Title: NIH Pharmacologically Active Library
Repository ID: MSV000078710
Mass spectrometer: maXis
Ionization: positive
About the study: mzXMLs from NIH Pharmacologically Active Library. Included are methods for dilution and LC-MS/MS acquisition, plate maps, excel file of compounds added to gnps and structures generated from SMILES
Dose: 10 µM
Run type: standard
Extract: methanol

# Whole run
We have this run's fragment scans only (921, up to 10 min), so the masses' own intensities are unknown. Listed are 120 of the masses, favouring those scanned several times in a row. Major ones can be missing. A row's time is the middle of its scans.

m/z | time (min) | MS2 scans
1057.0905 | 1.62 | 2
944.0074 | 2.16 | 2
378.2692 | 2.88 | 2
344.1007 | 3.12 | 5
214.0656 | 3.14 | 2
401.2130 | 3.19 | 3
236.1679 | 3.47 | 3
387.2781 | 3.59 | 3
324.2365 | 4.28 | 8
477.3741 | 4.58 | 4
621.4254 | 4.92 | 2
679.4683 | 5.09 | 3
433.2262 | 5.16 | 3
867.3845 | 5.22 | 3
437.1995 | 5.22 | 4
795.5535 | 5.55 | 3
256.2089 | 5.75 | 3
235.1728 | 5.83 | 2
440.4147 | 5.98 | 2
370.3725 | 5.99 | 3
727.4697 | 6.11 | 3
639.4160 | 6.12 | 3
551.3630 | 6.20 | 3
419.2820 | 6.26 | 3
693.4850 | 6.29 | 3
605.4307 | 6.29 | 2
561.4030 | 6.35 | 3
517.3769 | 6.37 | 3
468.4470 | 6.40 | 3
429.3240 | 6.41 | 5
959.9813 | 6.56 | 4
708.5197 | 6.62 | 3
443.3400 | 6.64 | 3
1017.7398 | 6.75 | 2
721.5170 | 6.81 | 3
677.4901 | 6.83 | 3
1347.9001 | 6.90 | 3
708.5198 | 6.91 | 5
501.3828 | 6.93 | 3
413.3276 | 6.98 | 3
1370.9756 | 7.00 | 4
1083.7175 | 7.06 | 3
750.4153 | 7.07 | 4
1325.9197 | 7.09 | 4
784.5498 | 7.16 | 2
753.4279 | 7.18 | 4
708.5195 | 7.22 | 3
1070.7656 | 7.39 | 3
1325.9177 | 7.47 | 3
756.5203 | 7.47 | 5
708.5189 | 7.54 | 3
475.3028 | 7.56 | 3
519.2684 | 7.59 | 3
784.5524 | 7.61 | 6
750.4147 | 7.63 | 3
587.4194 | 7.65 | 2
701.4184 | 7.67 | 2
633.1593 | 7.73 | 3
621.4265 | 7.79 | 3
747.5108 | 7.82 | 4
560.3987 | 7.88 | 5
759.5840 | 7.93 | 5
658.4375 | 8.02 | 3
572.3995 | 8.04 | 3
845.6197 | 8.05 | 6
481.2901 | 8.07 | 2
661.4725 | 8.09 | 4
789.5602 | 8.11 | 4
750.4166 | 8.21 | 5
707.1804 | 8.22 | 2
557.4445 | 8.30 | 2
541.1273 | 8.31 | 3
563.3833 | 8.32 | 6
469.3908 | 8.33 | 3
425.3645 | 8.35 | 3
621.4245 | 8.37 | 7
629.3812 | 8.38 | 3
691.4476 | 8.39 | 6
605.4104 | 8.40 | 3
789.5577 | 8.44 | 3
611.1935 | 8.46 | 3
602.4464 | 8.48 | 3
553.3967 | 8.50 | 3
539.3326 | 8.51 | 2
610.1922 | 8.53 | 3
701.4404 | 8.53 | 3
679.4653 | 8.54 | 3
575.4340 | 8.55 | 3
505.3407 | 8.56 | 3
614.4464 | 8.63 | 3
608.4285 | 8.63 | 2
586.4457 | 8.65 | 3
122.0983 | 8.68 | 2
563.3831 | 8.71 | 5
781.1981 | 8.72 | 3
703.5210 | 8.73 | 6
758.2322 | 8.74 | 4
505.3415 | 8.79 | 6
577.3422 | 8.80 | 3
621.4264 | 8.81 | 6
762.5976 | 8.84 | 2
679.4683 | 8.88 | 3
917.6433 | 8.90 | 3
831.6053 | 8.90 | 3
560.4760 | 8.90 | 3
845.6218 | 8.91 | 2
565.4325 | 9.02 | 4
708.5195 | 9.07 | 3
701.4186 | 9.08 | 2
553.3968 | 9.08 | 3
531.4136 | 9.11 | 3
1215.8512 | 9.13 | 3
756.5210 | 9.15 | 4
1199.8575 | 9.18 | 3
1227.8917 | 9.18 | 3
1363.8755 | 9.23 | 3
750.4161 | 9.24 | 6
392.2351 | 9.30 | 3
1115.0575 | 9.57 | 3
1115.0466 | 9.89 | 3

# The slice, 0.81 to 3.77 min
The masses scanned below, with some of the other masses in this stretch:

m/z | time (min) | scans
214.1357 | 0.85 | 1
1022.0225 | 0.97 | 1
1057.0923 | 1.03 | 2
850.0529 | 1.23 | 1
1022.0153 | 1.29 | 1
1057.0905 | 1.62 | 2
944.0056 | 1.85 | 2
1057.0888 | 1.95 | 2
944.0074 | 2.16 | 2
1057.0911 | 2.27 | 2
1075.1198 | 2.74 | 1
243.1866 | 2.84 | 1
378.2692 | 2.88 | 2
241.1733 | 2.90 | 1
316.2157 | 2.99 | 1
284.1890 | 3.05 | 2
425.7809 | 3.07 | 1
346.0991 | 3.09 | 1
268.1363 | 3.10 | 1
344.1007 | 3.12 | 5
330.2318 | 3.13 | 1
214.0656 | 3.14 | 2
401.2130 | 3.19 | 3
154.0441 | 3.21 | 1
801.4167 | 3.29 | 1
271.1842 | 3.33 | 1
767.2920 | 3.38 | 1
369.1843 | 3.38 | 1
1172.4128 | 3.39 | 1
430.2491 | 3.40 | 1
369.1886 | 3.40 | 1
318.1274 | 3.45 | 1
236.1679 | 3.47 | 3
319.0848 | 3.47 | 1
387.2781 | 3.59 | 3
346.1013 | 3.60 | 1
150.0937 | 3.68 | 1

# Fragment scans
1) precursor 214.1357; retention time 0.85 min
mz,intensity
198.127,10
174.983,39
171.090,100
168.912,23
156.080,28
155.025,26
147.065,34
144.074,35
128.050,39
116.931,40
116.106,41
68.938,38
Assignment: Tentatively Quipazine, c1ccc2nc(N3CCNCC3)ccc2c1 (C13H15N3, [M+H]+). Much of the strong signal is not assigned to this ion.

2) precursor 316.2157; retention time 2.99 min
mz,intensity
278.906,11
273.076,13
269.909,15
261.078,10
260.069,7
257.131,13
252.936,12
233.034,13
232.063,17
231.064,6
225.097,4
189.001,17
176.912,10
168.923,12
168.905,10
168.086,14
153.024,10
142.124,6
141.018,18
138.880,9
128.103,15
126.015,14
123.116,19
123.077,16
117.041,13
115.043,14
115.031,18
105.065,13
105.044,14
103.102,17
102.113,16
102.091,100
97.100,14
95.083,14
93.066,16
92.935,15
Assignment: Tentative composition C16H30NO5+. A better scan would help confirm this. Much of the strong signal is not assigned to this ion.

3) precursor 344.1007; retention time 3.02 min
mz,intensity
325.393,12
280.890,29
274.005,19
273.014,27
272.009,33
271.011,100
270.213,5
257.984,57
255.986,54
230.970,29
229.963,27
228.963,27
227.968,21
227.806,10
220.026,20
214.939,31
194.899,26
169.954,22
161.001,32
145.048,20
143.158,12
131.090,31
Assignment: Composition C14H23BrN3O2+; not identified further. Much of the strong signal is not assigned to this ion.

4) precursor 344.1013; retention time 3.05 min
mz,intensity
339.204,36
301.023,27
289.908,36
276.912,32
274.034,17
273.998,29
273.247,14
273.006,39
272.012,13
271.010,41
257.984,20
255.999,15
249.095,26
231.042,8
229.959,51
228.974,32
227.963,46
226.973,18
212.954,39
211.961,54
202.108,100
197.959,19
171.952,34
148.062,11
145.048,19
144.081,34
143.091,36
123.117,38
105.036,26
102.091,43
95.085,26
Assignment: Tentatively bromopride, CCN(CC)CCNC(=O)c1cc(Br)c(N)cc1OC (C14H22BrN3O2, [M+H]+).

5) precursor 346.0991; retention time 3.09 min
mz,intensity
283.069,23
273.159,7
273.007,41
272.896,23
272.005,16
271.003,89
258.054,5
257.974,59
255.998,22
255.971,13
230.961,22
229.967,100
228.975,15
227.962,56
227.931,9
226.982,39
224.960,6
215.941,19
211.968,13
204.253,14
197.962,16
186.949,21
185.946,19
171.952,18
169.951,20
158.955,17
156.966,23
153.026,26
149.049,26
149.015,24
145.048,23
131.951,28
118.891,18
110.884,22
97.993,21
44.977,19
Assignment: Tentative composition C20H18ClNNaO+. Another ion of the same compound would help confirm this. Much of the strong signal is not assigned to this ion.

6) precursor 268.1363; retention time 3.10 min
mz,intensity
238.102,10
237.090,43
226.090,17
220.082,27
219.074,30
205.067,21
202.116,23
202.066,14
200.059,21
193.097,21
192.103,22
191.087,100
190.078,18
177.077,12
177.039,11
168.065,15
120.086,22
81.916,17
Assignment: C17H18NO2+; most likely C17H17NO2 as [M+H]+. No structure assigned. A better scan would help confirm this. Confidence 0.77.
Ranked candidates for C17H17NO2 [M+H]+:
  apomorphine, CN1CCc2cccc3c2C1Cc1ccc(O)c(O)c1-3, p=0.24
  other, p=0.76
Annotated peaks:
  237.090: C16H13O2+ loss of CH5N
  202.066: C15H8N+
  192.103: C11H14NO2+ loss of C6H4
  191.087: C15H11+ loss of C2H7NO2

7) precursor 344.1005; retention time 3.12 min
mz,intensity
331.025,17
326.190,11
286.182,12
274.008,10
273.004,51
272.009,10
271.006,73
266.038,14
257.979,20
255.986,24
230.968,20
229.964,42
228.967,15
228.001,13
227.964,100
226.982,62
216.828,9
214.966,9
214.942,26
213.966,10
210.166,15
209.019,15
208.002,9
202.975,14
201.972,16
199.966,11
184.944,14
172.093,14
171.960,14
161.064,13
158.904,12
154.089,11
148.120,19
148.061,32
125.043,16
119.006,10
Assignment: Tentatively bromopride, CCN(CC)CCNC(=O)c1cc(Br)c(N)cc1OC (C14H22BrN3O2, [M+H]+). Much of the strong signal is not assigned to this ion.

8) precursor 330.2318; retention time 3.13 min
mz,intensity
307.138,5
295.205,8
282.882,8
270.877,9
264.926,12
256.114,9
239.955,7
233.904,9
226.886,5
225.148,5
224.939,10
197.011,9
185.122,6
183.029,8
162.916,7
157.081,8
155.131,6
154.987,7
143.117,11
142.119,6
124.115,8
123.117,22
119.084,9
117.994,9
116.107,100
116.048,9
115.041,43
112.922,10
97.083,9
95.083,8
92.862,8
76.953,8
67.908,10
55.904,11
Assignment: C17H32NO5+; most likely C17H31NO5 as [M+H]+. No structure assigned. A better scan would help confirm this. Confidence 0.72.
Annotated peaks:
  225.148: C13H21O3+
  123.117: C9H15+
  119.084: C9H11+
  116.107: C6H14NO+
  116.048: C8H6N+

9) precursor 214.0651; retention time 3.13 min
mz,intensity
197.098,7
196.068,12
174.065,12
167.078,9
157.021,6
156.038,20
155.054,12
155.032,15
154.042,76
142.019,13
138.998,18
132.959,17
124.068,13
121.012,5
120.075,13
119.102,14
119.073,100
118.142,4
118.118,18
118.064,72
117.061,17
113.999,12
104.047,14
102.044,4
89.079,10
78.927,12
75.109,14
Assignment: Tentative composition C14H9NNa+. Another ion of the same compound would help confirm this. Much of the strong signal is not assigned to this ion.

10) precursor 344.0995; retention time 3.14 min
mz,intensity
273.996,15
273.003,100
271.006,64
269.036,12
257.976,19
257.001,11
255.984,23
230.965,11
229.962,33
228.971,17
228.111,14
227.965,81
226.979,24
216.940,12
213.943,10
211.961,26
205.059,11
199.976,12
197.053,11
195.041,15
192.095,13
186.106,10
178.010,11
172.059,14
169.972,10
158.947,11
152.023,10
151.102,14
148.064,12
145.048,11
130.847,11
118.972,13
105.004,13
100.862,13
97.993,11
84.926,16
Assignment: Composition C14H23BrN3O2+; not identified further. Much of the strong signal is not assigned to this ion.

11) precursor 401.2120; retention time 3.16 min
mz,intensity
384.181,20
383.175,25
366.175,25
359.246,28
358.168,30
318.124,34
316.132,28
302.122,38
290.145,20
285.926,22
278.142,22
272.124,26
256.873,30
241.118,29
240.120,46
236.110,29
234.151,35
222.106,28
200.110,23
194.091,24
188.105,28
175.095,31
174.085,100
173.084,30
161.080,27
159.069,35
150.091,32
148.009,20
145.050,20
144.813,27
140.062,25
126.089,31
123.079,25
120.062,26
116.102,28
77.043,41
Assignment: Tentative composition C22H29N2O5+. A better scan would help confirm this. Confidence 0.53.
Annotated peaks:
  384.181: C22H26NO5+ loss of NH3
  358.168: C20H24NO5+ loss of C2H5N
  316.132: C21H18NO2+
  241.118: C11H17N2O4+
  240.120: C12H18NO4+
  234.151: C14H20NO2+
  188.105: C12H14NO+
  175.095: C8H15O4+
  161.080: C7H13O4+
  150.091: C9H12NO+
  145.050: C6H9O4+
  126.089: C7H12NO+
  123.079: C8H11O+

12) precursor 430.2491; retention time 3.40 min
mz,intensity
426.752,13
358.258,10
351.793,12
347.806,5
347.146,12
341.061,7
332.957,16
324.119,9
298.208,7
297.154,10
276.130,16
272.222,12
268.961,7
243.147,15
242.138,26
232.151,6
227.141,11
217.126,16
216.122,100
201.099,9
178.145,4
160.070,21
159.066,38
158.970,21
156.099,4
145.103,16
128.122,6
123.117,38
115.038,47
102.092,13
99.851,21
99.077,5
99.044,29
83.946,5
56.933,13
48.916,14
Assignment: Tentatively COC(=O)CCC(=O)OCCN1C(C)(C)CC(OC(=O)CCC(=O)OC)CC1(C)C (C21H35NO8, [M+H]+). A better scan would help confirm this. Confidence 0.63.
Ranked candidates for C21H35NO8 [M+H]+:
  COC(=O)CCC(=O)OCCN1C(C)(C)CC(OC(=O)CCC(=O)OC)CC1(C)C, p=0.63
  other, p=0.37
Annotated peaks:
  358.258: C19H36NO5+ loss of C2O3
  297.154: C12H25O8+
  272.222: C15H30NO3+
  242.138: C12H20NO4+
  232.151: C11H22NO4+
  227.141: C16H19O+
  216.122: C10H18NO4+
  159.066: C7H11O4+
  145.103: C11H13+
  123.117: C9H15+
  115.038: C5H7O3+
  102.092: C5H12NO+
  99.044: C5H7O2+

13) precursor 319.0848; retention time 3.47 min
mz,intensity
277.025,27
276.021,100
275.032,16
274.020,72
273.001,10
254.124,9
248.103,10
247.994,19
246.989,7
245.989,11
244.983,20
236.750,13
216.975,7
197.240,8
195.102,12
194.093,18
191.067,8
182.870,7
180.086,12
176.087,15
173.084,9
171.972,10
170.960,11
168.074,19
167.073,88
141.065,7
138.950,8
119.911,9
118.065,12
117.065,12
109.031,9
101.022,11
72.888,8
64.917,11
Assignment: Best structure, with high confidence: Brompheniramine, CN(C)CCC(c1ccc(Br)cc1)c1ccccn1 (C16H19BrN2, [M+H]+). Much of the strong signal is not assigned to this ion.

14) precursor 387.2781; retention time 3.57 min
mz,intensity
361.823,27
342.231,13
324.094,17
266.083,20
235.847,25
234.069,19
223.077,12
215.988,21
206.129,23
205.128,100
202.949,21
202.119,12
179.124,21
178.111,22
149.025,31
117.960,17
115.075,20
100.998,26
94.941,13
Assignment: Tentative composition C20H36N4NaO2+. A better scan would help confirm this.

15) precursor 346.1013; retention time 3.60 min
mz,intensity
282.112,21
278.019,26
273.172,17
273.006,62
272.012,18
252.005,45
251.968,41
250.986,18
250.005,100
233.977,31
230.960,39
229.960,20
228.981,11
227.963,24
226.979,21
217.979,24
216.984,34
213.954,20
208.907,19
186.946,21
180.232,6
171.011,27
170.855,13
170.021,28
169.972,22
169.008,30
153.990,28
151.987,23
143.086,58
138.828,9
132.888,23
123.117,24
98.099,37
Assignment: [M+H]+ of C14H20ClN3O3S, probably clopamide, CC1CCCC(C)N1NC(=O)c1ccc(Cl)c(S(N)(=O)=O)c1. A better scan would help confirm this. Confidence 0.85.
Ranked candidates for C14H20ClN3O3S [M+H]+:
  clopamide, CC1CCCC(C)N1NC(=O)c1ccc(Cl)c(S(N)(=O)=O)c1, p=0.85
  other, p=0.15
Annotated peaks:
  273.006: C10H10ClN2O3S+ loss of C4H11N
  272.012: C11H11ClNO3S+ loss of C3H10N2
  250.005: C7H9ClN3O3S+ loss of C7H12
  230.960: C7H4ClN2O3S+
  228.981: C8H6ClN2O2S+
  217.979: C6H5ClN3O2S+
  216.984: C7H6ClN2O2S+
  171.011: C7H7O3S+
  143.086: C11H11+
  123.117: C9H15+

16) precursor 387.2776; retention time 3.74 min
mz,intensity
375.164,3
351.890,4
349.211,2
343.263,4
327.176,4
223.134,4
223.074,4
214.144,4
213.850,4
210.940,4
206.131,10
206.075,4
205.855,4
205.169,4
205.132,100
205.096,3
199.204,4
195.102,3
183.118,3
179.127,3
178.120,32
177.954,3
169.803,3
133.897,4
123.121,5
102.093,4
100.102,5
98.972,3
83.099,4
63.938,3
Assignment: Tentative composition C20H36N4NaO2+. A better scan would help confirm this. Confidence 0.86.
Annotated peaks:
  178.120: C9H17NNaO+

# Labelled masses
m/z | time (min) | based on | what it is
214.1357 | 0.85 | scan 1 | tentatively Quipazine, C13H15N3 [M+H]+ (the spectrum may be mixed)
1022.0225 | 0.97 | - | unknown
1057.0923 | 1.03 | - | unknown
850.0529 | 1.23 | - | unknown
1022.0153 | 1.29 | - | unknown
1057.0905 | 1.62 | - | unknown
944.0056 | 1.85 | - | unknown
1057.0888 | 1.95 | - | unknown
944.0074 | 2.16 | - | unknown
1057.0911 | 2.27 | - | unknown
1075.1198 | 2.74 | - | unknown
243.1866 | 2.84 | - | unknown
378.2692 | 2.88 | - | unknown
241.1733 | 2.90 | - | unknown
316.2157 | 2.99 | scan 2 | tentatively C16H30NO5+ (the spectrum may be mixed)
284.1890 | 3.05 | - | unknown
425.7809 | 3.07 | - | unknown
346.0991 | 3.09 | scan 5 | tentatively C20H18ClNNaO+ (the spectrum may be mixed)
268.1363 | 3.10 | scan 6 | probably C17H17NO2 [M+H]+
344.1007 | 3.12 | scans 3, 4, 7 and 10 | tentatively bromopride, C14H22BrN3O2 [M+H]+
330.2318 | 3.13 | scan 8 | probably C17H31NO5 [M+H]+
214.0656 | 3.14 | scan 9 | tentatively C14H9NNa+ (the spectrum may be mixed)
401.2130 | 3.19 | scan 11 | tentatively C22H29N2O5+
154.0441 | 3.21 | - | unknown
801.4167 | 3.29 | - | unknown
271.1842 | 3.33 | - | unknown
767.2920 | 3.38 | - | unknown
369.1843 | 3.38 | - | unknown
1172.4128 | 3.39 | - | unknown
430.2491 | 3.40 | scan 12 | tentatively COC(=O)CCC(=O)OCCN1C(C)(C)CC(OC(=O)CCC(=O)OC)CC1(C)C, C21H35NO8 [M+H]+, usually a lab contaminant
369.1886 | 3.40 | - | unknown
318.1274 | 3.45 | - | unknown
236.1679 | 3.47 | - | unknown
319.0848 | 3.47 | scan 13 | likely Brompheniramine, C16H19BrN2 [M+H]+ (the spectrum may be mixed)
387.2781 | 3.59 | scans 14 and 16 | tentatively C20H36N4NaO2+
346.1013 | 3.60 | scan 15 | likely clopamide, C14H20ClN3O3S [M+H]+
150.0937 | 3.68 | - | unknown